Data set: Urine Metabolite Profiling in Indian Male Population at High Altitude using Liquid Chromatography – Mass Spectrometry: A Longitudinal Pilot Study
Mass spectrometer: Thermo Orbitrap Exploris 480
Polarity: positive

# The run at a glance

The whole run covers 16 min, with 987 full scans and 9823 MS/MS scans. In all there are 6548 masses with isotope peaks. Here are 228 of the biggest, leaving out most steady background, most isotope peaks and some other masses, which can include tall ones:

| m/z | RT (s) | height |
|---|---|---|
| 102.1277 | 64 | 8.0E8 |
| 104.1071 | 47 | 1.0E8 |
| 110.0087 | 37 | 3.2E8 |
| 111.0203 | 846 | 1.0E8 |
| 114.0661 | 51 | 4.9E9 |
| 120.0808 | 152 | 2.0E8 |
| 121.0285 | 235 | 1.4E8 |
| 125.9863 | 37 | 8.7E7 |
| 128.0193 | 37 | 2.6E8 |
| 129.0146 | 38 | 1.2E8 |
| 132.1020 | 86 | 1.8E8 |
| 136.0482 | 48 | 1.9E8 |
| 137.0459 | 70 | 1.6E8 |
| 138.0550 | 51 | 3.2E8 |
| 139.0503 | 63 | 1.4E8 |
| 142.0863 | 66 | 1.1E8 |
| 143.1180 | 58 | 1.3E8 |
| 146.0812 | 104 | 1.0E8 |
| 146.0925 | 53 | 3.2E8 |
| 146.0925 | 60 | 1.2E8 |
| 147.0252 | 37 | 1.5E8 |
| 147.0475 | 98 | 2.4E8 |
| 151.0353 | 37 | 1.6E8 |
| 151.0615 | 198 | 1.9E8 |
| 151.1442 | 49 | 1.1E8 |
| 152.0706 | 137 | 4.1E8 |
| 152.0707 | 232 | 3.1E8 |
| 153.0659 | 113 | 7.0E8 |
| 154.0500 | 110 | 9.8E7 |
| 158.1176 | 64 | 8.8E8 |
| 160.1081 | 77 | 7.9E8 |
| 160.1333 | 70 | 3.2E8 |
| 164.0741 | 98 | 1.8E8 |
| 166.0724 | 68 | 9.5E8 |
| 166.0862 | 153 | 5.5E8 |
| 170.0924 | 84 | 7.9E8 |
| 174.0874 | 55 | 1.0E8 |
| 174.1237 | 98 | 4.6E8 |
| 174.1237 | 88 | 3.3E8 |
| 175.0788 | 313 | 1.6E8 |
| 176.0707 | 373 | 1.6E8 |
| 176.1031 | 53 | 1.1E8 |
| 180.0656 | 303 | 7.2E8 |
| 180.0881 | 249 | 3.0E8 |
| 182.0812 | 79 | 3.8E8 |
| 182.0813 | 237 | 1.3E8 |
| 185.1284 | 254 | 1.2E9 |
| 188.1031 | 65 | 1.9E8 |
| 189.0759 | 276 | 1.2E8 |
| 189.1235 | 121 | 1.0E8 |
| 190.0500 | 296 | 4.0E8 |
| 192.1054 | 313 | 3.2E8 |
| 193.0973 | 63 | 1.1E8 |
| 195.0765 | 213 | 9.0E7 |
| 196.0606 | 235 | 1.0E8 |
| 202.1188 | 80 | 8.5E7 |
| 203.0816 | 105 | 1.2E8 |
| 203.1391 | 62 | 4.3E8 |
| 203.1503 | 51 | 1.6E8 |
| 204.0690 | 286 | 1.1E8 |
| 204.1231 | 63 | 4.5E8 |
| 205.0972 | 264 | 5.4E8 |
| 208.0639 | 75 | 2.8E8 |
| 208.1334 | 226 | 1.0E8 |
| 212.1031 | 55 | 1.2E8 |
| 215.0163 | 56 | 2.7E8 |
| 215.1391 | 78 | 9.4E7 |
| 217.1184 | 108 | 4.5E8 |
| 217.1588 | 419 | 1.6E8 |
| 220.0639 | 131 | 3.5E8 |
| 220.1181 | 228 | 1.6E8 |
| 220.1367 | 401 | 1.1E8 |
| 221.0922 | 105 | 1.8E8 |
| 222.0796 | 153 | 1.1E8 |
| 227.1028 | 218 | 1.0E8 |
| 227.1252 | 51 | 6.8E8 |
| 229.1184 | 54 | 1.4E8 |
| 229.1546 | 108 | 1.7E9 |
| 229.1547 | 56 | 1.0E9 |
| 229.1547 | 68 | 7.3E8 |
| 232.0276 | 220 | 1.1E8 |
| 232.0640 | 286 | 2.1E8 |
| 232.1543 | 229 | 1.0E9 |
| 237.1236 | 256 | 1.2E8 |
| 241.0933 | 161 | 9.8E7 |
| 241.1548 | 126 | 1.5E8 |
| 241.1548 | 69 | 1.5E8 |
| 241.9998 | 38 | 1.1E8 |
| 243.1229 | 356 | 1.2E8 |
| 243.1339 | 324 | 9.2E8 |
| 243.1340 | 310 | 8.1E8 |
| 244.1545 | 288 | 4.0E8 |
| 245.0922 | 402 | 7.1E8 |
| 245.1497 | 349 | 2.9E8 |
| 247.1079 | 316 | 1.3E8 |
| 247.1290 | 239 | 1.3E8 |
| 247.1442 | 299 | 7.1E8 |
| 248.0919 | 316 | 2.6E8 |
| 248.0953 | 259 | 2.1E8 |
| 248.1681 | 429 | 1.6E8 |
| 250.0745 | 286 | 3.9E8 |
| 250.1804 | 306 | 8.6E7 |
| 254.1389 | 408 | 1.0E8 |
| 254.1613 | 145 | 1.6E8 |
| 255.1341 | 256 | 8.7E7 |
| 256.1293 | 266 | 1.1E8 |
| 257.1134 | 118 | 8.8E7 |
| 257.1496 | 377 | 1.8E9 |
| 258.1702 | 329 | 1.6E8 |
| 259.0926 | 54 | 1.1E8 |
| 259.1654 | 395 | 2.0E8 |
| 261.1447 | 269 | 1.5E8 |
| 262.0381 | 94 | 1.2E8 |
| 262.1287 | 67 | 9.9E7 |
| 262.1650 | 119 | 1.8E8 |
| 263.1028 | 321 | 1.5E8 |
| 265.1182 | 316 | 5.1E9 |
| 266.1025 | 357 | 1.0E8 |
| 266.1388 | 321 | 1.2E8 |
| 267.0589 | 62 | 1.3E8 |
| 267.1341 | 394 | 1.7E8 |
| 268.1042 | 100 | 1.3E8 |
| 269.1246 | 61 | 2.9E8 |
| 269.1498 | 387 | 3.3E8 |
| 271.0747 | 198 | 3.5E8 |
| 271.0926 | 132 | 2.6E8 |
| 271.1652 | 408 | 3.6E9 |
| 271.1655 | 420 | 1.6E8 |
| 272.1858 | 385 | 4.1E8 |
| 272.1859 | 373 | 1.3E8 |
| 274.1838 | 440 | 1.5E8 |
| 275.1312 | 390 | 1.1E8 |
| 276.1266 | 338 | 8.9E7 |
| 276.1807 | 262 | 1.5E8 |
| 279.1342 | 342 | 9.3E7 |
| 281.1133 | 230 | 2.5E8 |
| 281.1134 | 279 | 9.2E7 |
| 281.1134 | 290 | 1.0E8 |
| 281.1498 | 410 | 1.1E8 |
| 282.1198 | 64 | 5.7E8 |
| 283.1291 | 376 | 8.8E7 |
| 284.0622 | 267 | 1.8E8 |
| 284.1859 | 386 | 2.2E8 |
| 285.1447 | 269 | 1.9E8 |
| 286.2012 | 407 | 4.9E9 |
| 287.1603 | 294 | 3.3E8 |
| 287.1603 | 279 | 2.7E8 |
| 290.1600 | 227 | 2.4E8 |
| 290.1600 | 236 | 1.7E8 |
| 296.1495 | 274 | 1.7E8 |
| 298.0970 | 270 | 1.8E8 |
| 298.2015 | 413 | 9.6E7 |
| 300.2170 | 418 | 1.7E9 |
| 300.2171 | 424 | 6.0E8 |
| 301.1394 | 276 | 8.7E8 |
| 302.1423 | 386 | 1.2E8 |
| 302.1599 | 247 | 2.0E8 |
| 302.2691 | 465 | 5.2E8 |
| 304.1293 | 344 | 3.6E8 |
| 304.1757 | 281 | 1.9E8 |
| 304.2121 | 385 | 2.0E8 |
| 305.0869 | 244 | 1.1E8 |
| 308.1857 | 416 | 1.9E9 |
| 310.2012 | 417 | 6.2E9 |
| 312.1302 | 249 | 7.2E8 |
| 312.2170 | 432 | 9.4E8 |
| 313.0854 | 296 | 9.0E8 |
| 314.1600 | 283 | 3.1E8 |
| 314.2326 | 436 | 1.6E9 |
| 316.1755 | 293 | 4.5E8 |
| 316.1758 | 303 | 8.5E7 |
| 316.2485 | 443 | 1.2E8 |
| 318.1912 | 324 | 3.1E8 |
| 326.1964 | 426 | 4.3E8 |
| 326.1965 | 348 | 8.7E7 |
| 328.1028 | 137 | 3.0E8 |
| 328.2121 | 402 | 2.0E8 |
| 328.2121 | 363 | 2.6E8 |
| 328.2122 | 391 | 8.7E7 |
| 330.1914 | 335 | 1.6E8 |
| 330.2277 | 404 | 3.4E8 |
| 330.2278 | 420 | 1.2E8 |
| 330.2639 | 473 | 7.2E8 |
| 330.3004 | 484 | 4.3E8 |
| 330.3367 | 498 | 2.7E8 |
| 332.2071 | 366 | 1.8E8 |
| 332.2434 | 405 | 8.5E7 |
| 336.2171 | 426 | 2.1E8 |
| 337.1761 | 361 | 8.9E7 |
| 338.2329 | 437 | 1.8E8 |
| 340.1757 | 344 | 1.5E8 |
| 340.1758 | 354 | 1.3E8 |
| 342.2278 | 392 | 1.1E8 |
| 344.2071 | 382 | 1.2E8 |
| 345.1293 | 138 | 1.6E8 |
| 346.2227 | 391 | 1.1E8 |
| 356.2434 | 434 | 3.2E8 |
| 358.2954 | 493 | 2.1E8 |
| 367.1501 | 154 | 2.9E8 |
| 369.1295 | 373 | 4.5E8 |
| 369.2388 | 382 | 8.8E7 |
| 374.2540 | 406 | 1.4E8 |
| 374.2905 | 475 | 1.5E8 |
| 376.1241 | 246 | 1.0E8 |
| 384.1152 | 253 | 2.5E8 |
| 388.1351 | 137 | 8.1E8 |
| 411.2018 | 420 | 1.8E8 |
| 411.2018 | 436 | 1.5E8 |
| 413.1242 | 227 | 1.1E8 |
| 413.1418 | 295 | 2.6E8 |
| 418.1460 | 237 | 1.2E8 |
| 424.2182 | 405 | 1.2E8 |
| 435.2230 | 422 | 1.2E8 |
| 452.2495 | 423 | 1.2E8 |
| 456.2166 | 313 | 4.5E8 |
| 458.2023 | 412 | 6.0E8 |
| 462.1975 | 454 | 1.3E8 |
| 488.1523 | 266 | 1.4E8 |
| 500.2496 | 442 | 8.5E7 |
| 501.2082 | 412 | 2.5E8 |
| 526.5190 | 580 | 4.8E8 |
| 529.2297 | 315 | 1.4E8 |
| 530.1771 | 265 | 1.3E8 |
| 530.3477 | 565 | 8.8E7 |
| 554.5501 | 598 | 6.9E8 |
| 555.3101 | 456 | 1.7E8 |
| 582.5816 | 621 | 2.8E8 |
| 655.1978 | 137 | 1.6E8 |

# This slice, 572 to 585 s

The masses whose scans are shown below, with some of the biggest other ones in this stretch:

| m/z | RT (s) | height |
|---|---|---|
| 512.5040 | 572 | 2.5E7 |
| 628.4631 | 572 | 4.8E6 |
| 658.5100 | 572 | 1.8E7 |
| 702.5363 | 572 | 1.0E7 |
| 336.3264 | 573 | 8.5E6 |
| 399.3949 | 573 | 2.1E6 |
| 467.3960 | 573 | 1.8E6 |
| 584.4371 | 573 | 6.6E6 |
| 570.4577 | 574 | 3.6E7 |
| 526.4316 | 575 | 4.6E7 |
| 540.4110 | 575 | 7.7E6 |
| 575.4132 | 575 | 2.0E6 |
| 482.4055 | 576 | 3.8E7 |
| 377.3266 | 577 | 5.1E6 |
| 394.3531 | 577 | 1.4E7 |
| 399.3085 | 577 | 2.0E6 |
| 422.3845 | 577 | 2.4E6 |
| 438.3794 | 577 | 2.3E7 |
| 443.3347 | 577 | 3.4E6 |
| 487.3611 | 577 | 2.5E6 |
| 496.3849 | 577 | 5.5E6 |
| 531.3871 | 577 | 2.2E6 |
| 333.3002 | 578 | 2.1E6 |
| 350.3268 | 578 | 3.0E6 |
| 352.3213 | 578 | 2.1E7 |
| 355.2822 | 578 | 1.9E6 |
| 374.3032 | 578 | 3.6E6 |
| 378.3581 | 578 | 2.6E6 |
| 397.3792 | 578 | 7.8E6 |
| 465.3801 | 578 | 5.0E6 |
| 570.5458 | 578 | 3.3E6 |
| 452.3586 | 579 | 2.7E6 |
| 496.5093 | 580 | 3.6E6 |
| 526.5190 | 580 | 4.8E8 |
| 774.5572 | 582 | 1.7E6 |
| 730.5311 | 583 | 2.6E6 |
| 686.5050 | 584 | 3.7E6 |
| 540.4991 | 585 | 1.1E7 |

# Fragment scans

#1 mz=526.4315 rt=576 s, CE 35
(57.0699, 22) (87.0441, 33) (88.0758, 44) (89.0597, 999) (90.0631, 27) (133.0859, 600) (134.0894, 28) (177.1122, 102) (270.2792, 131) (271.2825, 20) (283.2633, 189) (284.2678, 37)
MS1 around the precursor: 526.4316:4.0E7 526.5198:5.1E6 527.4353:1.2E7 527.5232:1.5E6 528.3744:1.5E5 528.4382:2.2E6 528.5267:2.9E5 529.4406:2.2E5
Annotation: Likely formula C27H56O8 ([M+NH4]+, ion C27H60NO8+). Class: Organooxygen compounds.
Structure candidates for C27H56O8 [M+NH4]+, most likely first:
CCCCCCCCCCCCCOCCOCCOCCOCCOCCOCCOCCO, p=0.19
CCCCCCCCCCCC(C)OCCOCCOCCOCCOCCOCCOCCO (in silico), p=0.10
not listed, p=0.71
Fragment ions:
270.2792 C17H36NO+
283.2633 C18H35O2+

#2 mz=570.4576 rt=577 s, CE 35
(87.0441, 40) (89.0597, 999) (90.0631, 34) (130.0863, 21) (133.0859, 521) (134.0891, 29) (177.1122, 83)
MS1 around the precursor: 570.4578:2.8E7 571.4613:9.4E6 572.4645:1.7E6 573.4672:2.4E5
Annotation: Likely formula C29H60O9 ([M+NH4]+, ion C29H64NO9+). Class: Organooxygen compounds.
Structure candidates for C29H60O9 [M+NH4]+, most likely first:
CCCCCCCCCCCC(C)OCCOCCOCCOCCOCCOCCOCCOCCO, p=0.26
CCCCCCCCCCCCCOCCOCCOCCOCCOCCOCCOCCOCCO, p=0.14
CCCCCCCCCCC(CC)OCCOCCOCCOCCOCCOCCOCCOCCO (in silico), p=0.04
CCCCCCC(CCCCCC)OCCOCCOCCOCCOCCOCCOCCOCCO (in silico), p=0.03
not listed, p=0.53
Fragment ions:
87.0441 C4H7O2+
89.0597 C4H9O2+
133.0859 C6H13O3+
177.1122 C8H17O4+

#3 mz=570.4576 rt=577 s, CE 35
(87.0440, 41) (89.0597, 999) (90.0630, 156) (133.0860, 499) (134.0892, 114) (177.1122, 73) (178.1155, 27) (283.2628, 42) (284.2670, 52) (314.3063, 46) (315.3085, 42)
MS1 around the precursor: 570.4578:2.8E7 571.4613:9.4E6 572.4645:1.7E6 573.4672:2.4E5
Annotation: Likely formula C29H60O9 ([M+NH4]+, ion C29H64NO9+).
Structure candidates for C29H60O9 [M+NH4]+, most likely first:
CCCCCCCCCCCC(C)OCCOCCOCCOCCOCCOCCOCCOCCO, p=0.26
CCCCCCCCCCCCCOCCOCCOCCOCCOCCOCCOCCOCCO, p=0.14
CCCCCCCCCCC(CC)OCCOCCOCCOCCOCCOCCOCCOCCO (in silico), p=0.04
CCCCCCC(CCCCCC)OCCOCCOCCOCCOCCOCCOCCOCCO (in silico), p=0.03
not listed, p=0.53
Fragment ions:
87.0440 C4H7O2+
89.0597 C4H9O2+
133.0860 C6H13O3+
177.1122 C8H17O4+
283.2628 C18H35O2+

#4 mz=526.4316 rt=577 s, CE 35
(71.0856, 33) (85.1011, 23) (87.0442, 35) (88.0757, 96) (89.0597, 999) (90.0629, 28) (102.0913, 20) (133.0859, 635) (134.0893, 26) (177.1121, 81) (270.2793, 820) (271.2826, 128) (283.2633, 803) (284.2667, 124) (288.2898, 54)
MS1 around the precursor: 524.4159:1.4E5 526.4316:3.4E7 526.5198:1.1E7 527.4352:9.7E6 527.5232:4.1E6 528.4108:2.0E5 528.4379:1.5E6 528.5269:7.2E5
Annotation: Composition C27H60NO8+; not identified further. Class: Organooxygen compounds.
Fragment ions:
270.2793 C17H36NO+
283.2633 C18H35O2+
288.2898 C17H38NO2+

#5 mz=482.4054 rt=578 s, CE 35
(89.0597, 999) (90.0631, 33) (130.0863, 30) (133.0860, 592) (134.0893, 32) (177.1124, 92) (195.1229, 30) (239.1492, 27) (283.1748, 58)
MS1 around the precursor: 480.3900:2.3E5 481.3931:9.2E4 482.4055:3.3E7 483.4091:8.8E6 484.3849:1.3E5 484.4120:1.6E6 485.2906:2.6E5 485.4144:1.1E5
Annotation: Likely formula C25H52O7 ([M+NH4]+, ion C25H56NO7+). Class: Organooxygen compounds.
Structure candidates for C25H52O7 [M+NH4]+, most likely first:
CCCCCCCCCCCCCOCCOCCOCCOCCOCCOCCO, p=0.28
CCCCCCCCCCCC(C)OCCOCCOCCOCCOCCOCCO (in silico), p=0.06
not listed, p=0.66
Fragment ions:
283.1748 C12H27O7+

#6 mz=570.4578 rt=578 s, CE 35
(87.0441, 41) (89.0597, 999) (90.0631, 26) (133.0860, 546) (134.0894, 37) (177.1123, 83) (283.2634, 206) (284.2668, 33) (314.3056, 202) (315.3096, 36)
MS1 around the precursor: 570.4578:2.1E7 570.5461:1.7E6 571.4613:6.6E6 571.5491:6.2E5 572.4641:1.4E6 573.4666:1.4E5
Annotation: Likely formula C29H60O9 ([M+NH4]+, ion C29H64NO9+).
Structure candidates for C29H60O9 [M+NH4]+, most likely first:
CCCCCCCCCCCC(C)OCCOCCOCCOCCOCCOCCOCCOCCO, p=0.26
CCCCCCCCCCCCCOCCOCCOCCOCCOCCOCCOCCOCCO, p=0.14
CCCCCCCCCCC(CC)OCCOCCOCCOCCOCCOCCOCCOCCO (in silico), p=0.04
CCCCCCC(CCCCCC)OCCOCCOCCOCCOCCOCCOCCOCCO (in silico), p=0.03
not listed, p=0.53
Fragment ions:
87.0441 C4H7O2+
89.0597 C4H9O2+
133.0860 C6H13O3+
177.1123 C8H17O4+
283.2634 C18H35O2+

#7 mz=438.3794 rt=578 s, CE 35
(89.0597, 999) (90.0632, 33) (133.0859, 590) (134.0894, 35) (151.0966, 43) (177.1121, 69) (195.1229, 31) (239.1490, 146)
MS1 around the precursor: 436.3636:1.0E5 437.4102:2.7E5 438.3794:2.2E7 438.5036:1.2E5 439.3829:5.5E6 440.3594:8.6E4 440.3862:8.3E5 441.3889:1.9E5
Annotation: Likely formula C23H48O6 ([M+NH4]+, ion C23H52NO6+). Class: Organooxygen compounds.
Structure candidates for C23H48O6 [M+NH4]+, most likely first:
2-[2-[2-[2-(2-tridecoxyethoxy)ethoxy]ethoxy]ethoxy]ethanol, CCCCCCCCCCCCCOCCOCCOCCOCCOCCO, p=0.13
CCCCCCCCCCCC(C)OCCOCCOCCOCCOCCO (in silico), p=0.08
CCCCCCCC(CCCCC)OCCOCCOCCOCCOCCO, p=0.03
not listed, p=0.76
Fragment ions:
151.0966 C6H15O4+
239.1490 C10H23O6+

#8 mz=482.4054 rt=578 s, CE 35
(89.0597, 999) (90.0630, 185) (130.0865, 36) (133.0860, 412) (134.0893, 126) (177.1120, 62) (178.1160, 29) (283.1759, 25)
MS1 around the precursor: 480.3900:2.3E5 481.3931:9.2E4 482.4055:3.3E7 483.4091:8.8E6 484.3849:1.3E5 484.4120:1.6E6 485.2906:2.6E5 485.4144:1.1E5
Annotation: Likely formula C25H52O7 ([M+NH4]+, ion C25H56NO7+).
Structure candidates for C25H52O7 [M+NH4]+, most likely first:
CCCCCCCCCCCCCOCCOCCOCCOCCOCCOCCO, p=0.38
not listed, p=0.62

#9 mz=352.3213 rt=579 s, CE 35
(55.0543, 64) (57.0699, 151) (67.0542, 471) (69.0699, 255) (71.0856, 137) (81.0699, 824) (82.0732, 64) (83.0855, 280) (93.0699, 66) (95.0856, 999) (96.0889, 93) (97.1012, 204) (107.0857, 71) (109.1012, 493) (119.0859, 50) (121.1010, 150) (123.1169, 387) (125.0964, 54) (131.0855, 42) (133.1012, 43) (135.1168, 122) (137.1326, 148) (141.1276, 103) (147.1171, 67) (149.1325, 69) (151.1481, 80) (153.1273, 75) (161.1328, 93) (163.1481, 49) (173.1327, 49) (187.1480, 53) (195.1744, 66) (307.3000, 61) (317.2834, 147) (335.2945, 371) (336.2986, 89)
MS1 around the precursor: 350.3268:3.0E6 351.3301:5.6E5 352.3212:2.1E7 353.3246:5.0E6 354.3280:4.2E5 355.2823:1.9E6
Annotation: Tentatively the lipid FA 22:3 (C22H38O2, [M+NH4]+).
Fragment ions:
55.0543 C4H7+
57.0699 C4H9+
67.0542 C5H7+
69.0699 C5H9+
71.0856 C5H11+
81.0699 C6H9+
83.0855 C6H11+
93.0699 C7H9+
95.0856 C7H11+
97.1012 C7H13+
107.0857 C8H11+
109.1012 C8H13+
119.0859 C9H11+
121.1010 C9H13+
123.1169 C9H15+
125.0964 C8H13O+
131.0855 C10H11+
133.1012 C10H13+
135.1168 C10H15+
137.1326 C10H17+
141.1276 C9H17O+
147.1171 C11H15+
149.1325 C11H17+
151.1481 C11H19+
153.1273 C10H17O+
161.1328 C12H17+
163.1481 C12H19+
173.1327 C13H17+
187.1480 C14H19+
195.1744 C13H23O+
307.3000 C21H39O+ (loss of CH3NO)
317.2834 C22H37O+ (loss of H2O + NH3)
335.2945 C22H39O2+ (loss of NH3)

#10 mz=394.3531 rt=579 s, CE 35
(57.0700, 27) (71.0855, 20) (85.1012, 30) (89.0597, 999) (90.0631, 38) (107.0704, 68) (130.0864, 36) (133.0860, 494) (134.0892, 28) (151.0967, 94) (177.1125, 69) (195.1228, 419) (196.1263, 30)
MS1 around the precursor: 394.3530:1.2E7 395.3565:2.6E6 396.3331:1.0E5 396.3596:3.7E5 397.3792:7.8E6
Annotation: Likely formula C21H44O5 ([M+NH4]+, ion C21H48NO5+). Class: Organooxygen compounds.
Structure candidates for C21H44O5 [M+NH4]+, most likely first:
2-[2-[2-(2-tridecoxyethoxy)ethoxy]ethoxy]ethanol, CCCCCCCCCCCCCOCCOCCOCCOCCO, p=0.13
2-[2-[2-(2-tridecan-7-yloxyethoxy)ethoxy]ethoxy]ethanol, CCCCCCC(CCCCCC)OCCOCCOCCOCCO, p=0.06
CCCCCCCCCCCC(C)OCCOCCOCCOCCO (in silico), p=0.04
not listed, p=0.77
Fragment ions:
107.0704 C4H11O3+
151.0967 C6H15O4+
195.1228 C8H19O5+

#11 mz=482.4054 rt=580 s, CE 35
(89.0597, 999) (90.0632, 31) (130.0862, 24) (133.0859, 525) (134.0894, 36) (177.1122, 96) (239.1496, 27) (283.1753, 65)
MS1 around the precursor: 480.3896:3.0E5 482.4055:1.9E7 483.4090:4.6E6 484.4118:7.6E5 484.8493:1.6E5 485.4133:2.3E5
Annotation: Likely formula C25H52O7 ([M+NH4]+, ion C25H56NO7+). Class: Organooxygen compounds.
Structure candidates for C25H52O7 [M+NH4]+, most likely first:
CCCCCCCCCCCCCOCCOCCOCCOCCOCCOCCO, p=0.21
CCCCCCCCCCCC(C)OCCOCCOCCOCCOCCOCCO (in silico), p=0.12
CC(C)CCCCCCCCCCOCCOCCOCCOCCOCCOCCO, p=0.03
not listed, p=0.64
Fragment ions:
283.1753 C12H27O7+

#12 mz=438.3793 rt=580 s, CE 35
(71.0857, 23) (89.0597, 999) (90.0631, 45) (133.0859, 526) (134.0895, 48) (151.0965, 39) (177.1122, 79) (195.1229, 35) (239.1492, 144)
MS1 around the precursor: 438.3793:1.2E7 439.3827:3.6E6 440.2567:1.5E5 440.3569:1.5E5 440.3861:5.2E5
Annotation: Likely formula C23H48O6 ([M+NH4]+, ion C23H52NO6+). Class: Organooxygen compounds.
Structure candidates for C23H48O6 [M+NH4]+, most likely first:
2-[2-[2-[2-(2-tridecoxyethoxy)ethoxy]ethoxy]ethoxy]ethanol, CCCCCCCCCCCCCOCCOCCOCCOCCOCCO, p=0.13
CCCCCCCCCCCC(C)OCCOCCOCCOCCOCCO (in silico), p=0.08
CCCCCCCC(CCCCC)OCCOCCOCCOCCOCCO, p=0.03
not listed, p=0.76
Fragment ions:
239.1492 C10H23O6+

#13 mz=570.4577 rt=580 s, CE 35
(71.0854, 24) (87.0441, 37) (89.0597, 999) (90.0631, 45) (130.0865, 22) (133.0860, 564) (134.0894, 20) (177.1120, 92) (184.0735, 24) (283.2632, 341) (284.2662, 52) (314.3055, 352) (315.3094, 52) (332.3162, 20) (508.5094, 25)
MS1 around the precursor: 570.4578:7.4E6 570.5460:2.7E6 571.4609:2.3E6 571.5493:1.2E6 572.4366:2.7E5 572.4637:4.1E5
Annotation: Likely formula C29H60O9 ([M+NH4]+, ion C29H64NO9+). Class: Organooxygen compounds.
Structure candidates for C29H60O9 [M+NH4]+, most likely first:
CCCCCCCCCCCC(C)OCCOCCOCCOCCOCCOCCOCCOCCO, p=0.26
CCCCCCCCCCCCCOCCOCCOCCOCCOCCOCCOCCOCCO, p=0.14
CCCCCCCCCCC(CC)OCCOCCOCCOCCOCCOCCOCCOCCO (in silico), p=0.04
CCCCCCC(CCCCCC)OCCOCCOCCOCCOCCOCCOCCOCCO (in silico), p=0.03
not listed, p=0.53
Fragment ions:
89.0597 C4H9O2+
133.0860 C6H13O3+
177.1120 C8H17O4+
283.2632 C18H35O2+

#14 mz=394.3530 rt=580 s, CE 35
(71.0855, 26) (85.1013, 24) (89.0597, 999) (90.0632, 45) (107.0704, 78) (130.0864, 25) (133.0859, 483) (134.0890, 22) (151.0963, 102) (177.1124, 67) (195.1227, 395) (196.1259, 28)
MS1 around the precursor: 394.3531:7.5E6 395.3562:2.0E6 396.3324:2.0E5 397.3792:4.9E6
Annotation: Likely formula C21H44O5 ([M+NH4]+, ion C21H48NO5+). Class: Organooxygen compounds.
Structure candidates for C21H44O5 [M+NH4]+, most likely first:
2-[2-[2-(2-tridecoxyethoxy)ethoxy]ethoxy]ethanol, CCCCCCCCCCCCCOCCOCCOCCOCCO, p=0.13
2-[2-[2-(2-tridecan-7-yloxyethoxy)ethoxy]ethoxy]ethanol, CCCCCCC(CCCCCC)OCCOCCOCCOCCO, p=0.06
CCCCCCCCCCCC(C)OCCOCCOCCOCCO (in silico), p=0.04
not listed, p=0.77
Fragment ions:
107.0704 C4H11O3+
151.0963 C6H15O4+
195.1227 C8H19O5+

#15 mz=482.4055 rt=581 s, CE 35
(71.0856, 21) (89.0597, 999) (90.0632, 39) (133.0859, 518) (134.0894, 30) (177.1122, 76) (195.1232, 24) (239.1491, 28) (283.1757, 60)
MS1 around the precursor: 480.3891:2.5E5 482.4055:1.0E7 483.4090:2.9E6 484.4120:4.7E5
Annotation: Likely formula C25H52O7 ([M+NH4]+, ion C25H56NO7+). Class: Organooxygen compounds.
Structure candidates for C25H52O7 [M+NH4]+, most likely first:
CCCCCCCCCCCCCOCCOCCOCCOCCOCCOCCO, p=0.28
CCCCCCCCCCCC(C)OCCOCCOCCOCCOCCOCCO (in silico), p=0.06
not listed, p=0.66
Fragment ions:
283.1757 C12H27O7+

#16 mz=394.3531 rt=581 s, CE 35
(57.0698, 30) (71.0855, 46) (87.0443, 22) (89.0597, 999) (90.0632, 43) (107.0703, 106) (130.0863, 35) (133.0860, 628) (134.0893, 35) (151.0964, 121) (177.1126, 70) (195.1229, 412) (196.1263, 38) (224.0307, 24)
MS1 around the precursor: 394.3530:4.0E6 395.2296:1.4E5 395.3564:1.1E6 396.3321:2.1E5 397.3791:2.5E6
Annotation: Likely formula C21H44O5 ([M+NH4]+, ion C21H48NO5+). Class: Organooxygen compounds.
Structure candidates for C21H44O5 [M+NH4]+, most likely first:
2-[2-[2-(2-tridecoxyethoxy)ethoxy]ethoxy]ethanol, CCCCCCCCCCCCCOCCOCCOCCOCCO, p=0.13
2-[2-[2-(2-tridecan-7-yloxyethoxy)ethoxy]ethoxy]ethanol, CCCCCCC(CCCCCC)OCCOCCOCCOCCO, p=0.06
CCCCCCCCCCCC(C)OCCOCCOCCOCCO (in silico), p=0.04
not listed, p=0.77
Fragment ions:
71.0855 C5H11+
107.0703 C4H11O3+
151.0964 C6H15O4+
195.1229 C8H19O5+

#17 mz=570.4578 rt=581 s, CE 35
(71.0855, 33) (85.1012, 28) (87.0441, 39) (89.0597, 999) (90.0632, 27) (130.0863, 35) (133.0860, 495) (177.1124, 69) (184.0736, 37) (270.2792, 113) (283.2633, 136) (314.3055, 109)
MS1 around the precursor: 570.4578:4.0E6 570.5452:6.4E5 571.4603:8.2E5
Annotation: Likely formula C29H60O9 ([M+NH4]+, ion C29H64NO9+).
Structure candidates for C29H60O9 [M+NH4]+, most likely first:
CCCCCCCCCCCC(C)OCCOCCOCCOCCOCCOCCOCCOCCO, p=0.26
CCCCCCCCCCCCCOCCOCCOCCOCCOCCOCCOCCOCCO, p=0.14
CCCCCCCCCCC(CC)OCCOCCOCCOCCOCCOCCOCCOCCO (in silico), p=0.04
CCCCCCC(CCCCCC)OCCOCCOCCOCCOCCOCCOCCOCCO (in silico), p=0.03
not listed, p=0.53
Fragment ions:
89.0597 C4H9O2+
133.0860 C6H13O3+
177.1124 C8H17O4+
270.2792 C17H36NO+
283.2633 C18H35O2+

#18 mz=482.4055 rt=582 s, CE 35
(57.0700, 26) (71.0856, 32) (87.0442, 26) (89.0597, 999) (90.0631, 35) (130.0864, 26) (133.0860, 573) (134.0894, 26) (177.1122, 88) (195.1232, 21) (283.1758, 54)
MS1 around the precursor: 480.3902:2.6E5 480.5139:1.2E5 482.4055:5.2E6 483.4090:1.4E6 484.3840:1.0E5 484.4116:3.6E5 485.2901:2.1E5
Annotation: Likely formula C25H52O7 ([M+NH4]+, ion C25H56NO7+).
Structure candidates for C25H52O7 [M+NH4]+, most likely first:
CCCCCCCCCCCCCOCCOCCOCCOCCOCCOCCO, p=0.21
CCCCCCCCCCCC(C)OCCOCCOCCOCCOCCOCCO (in silico), p=0.12
CC(C)CCCCCCCCCCOCCOCCOCCOCCOCCOCCO, p=0.03
not listed, p=0.64
Fragment ions:
283.1758 C12H27O7+

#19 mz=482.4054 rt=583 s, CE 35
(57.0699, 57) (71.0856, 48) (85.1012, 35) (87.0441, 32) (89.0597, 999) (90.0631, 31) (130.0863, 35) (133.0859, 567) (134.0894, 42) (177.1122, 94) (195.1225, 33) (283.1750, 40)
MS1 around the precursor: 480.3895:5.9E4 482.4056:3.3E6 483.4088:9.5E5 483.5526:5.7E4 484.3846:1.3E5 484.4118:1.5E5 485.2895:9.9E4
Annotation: Likely formula C25H52O7 ([M+NH4]+, ion C25H56NO7+). Class: Organooxygen compounds.
Fragment ions:
57.0699 C4H9+
71.0856 C5H11+

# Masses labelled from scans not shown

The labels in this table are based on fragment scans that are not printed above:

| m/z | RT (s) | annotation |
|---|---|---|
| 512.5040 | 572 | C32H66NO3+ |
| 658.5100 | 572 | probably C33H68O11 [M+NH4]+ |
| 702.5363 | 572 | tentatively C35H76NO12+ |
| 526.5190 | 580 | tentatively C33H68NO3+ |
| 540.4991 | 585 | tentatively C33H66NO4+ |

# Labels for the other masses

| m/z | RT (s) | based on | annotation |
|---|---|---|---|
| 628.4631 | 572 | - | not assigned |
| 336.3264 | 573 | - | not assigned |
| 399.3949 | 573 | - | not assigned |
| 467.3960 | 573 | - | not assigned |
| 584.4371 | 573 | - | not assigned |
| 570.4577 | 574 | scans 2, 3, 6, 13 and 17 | probably C29H60O9 [M+NH4]+, in a PEG-type series, so probably a contaminant |
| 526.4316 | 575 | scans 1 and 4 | probably C27H56O8 [M+NH4]+, in a PEG-type series, so probably a contaminant |
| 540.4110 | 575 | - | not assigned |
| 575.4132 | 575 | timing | probably [M+Na]+ of the molecule that gives 570.4577 (C29H60O9), in a PEG-type series, so probably a contaminant |
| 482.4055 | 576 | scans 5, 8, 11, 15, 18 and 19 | probably C25H52O7 [M+NH4]+, in a PEG-type series, so probably a contaminant |
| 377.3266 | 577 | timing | probably [M+H]+ of the molecule that gives 394.3531 (C21H44O5), in a PEG-type series, so probably a contaminant |
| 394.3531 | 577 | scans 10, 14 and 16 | probably C21H44O5 [M+NH4]+, in a PEG-type series, so probably a contaminant |
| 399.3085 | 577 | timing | probably [M+Na]+ of the molecule that gives 394.3531 (C21H44O5), in a PEG-type series, so probably a contaminant |
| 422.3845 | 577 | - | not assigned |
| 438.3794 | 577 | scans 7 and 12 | probably C23H48O6 [M+NH4]+, in a PEG-type series, so probably a contaminant |
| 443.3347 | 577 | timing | probably [M+Na]+ of the molecule that gives 438.3794 (C23H48O6), in a PEG-type series, so probably a contaminant |
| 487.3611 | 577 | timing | probably [M+Na]+ of the molecule that gives 482.4055 (C25H52O7), in a PEG-type series, so probably a contaminant |
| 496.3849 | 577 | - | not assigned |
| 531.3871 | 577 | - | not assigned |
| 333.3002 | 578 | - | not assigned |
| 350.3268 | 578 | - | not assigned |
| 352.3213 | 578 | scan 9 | tentatively FA 22:3, C22H38O2 [M+NH4]+ |
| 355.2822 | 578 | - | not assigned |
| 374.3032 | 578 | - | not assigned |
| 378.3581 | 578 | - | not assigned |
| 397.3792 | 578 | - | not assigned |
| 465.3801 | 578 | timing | probably [M+H]+ of the molecule that gives 482.4055 (C25H52O7), in a PEG-type series, so probably a contaminant |
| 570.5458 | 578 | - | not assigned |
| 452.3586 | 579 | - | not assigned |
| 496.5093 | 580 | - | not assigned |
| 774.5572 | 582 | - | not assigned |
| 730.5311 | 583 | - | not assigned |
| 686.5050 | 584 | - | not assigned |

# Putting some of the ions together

- At 574 s, 2 masses probably come from one molecule, C29H60O9, in a PEG-type series, so probably a contaminant: 570.4577 [M+NH4]+ and 575.4132 [M+Na]+.
- At 576 s, 3 masses probably come from one molecule, C25H52O7, in a PEG-type series, so probably a contaminant: 482.4055 [M+NH4]+, 465.3801 [M+H]+ and 487.3611 [M+Na]+.
- At 577 s, 2 masses probably come from one molecule, C23H48O6, in a PEG-type series, so probably a contaminant: 438.3794 [M+NH4]+ and 443.3347 [M+Na]+.
- At 577 s, 3 masses probably come from one molecule, C21H44O5, in a PEG-type series, so probably a contaminant: 394.3531 [M+NH4]+, 377.3266 [M+H]+ and 399.3085 [M+Na]+.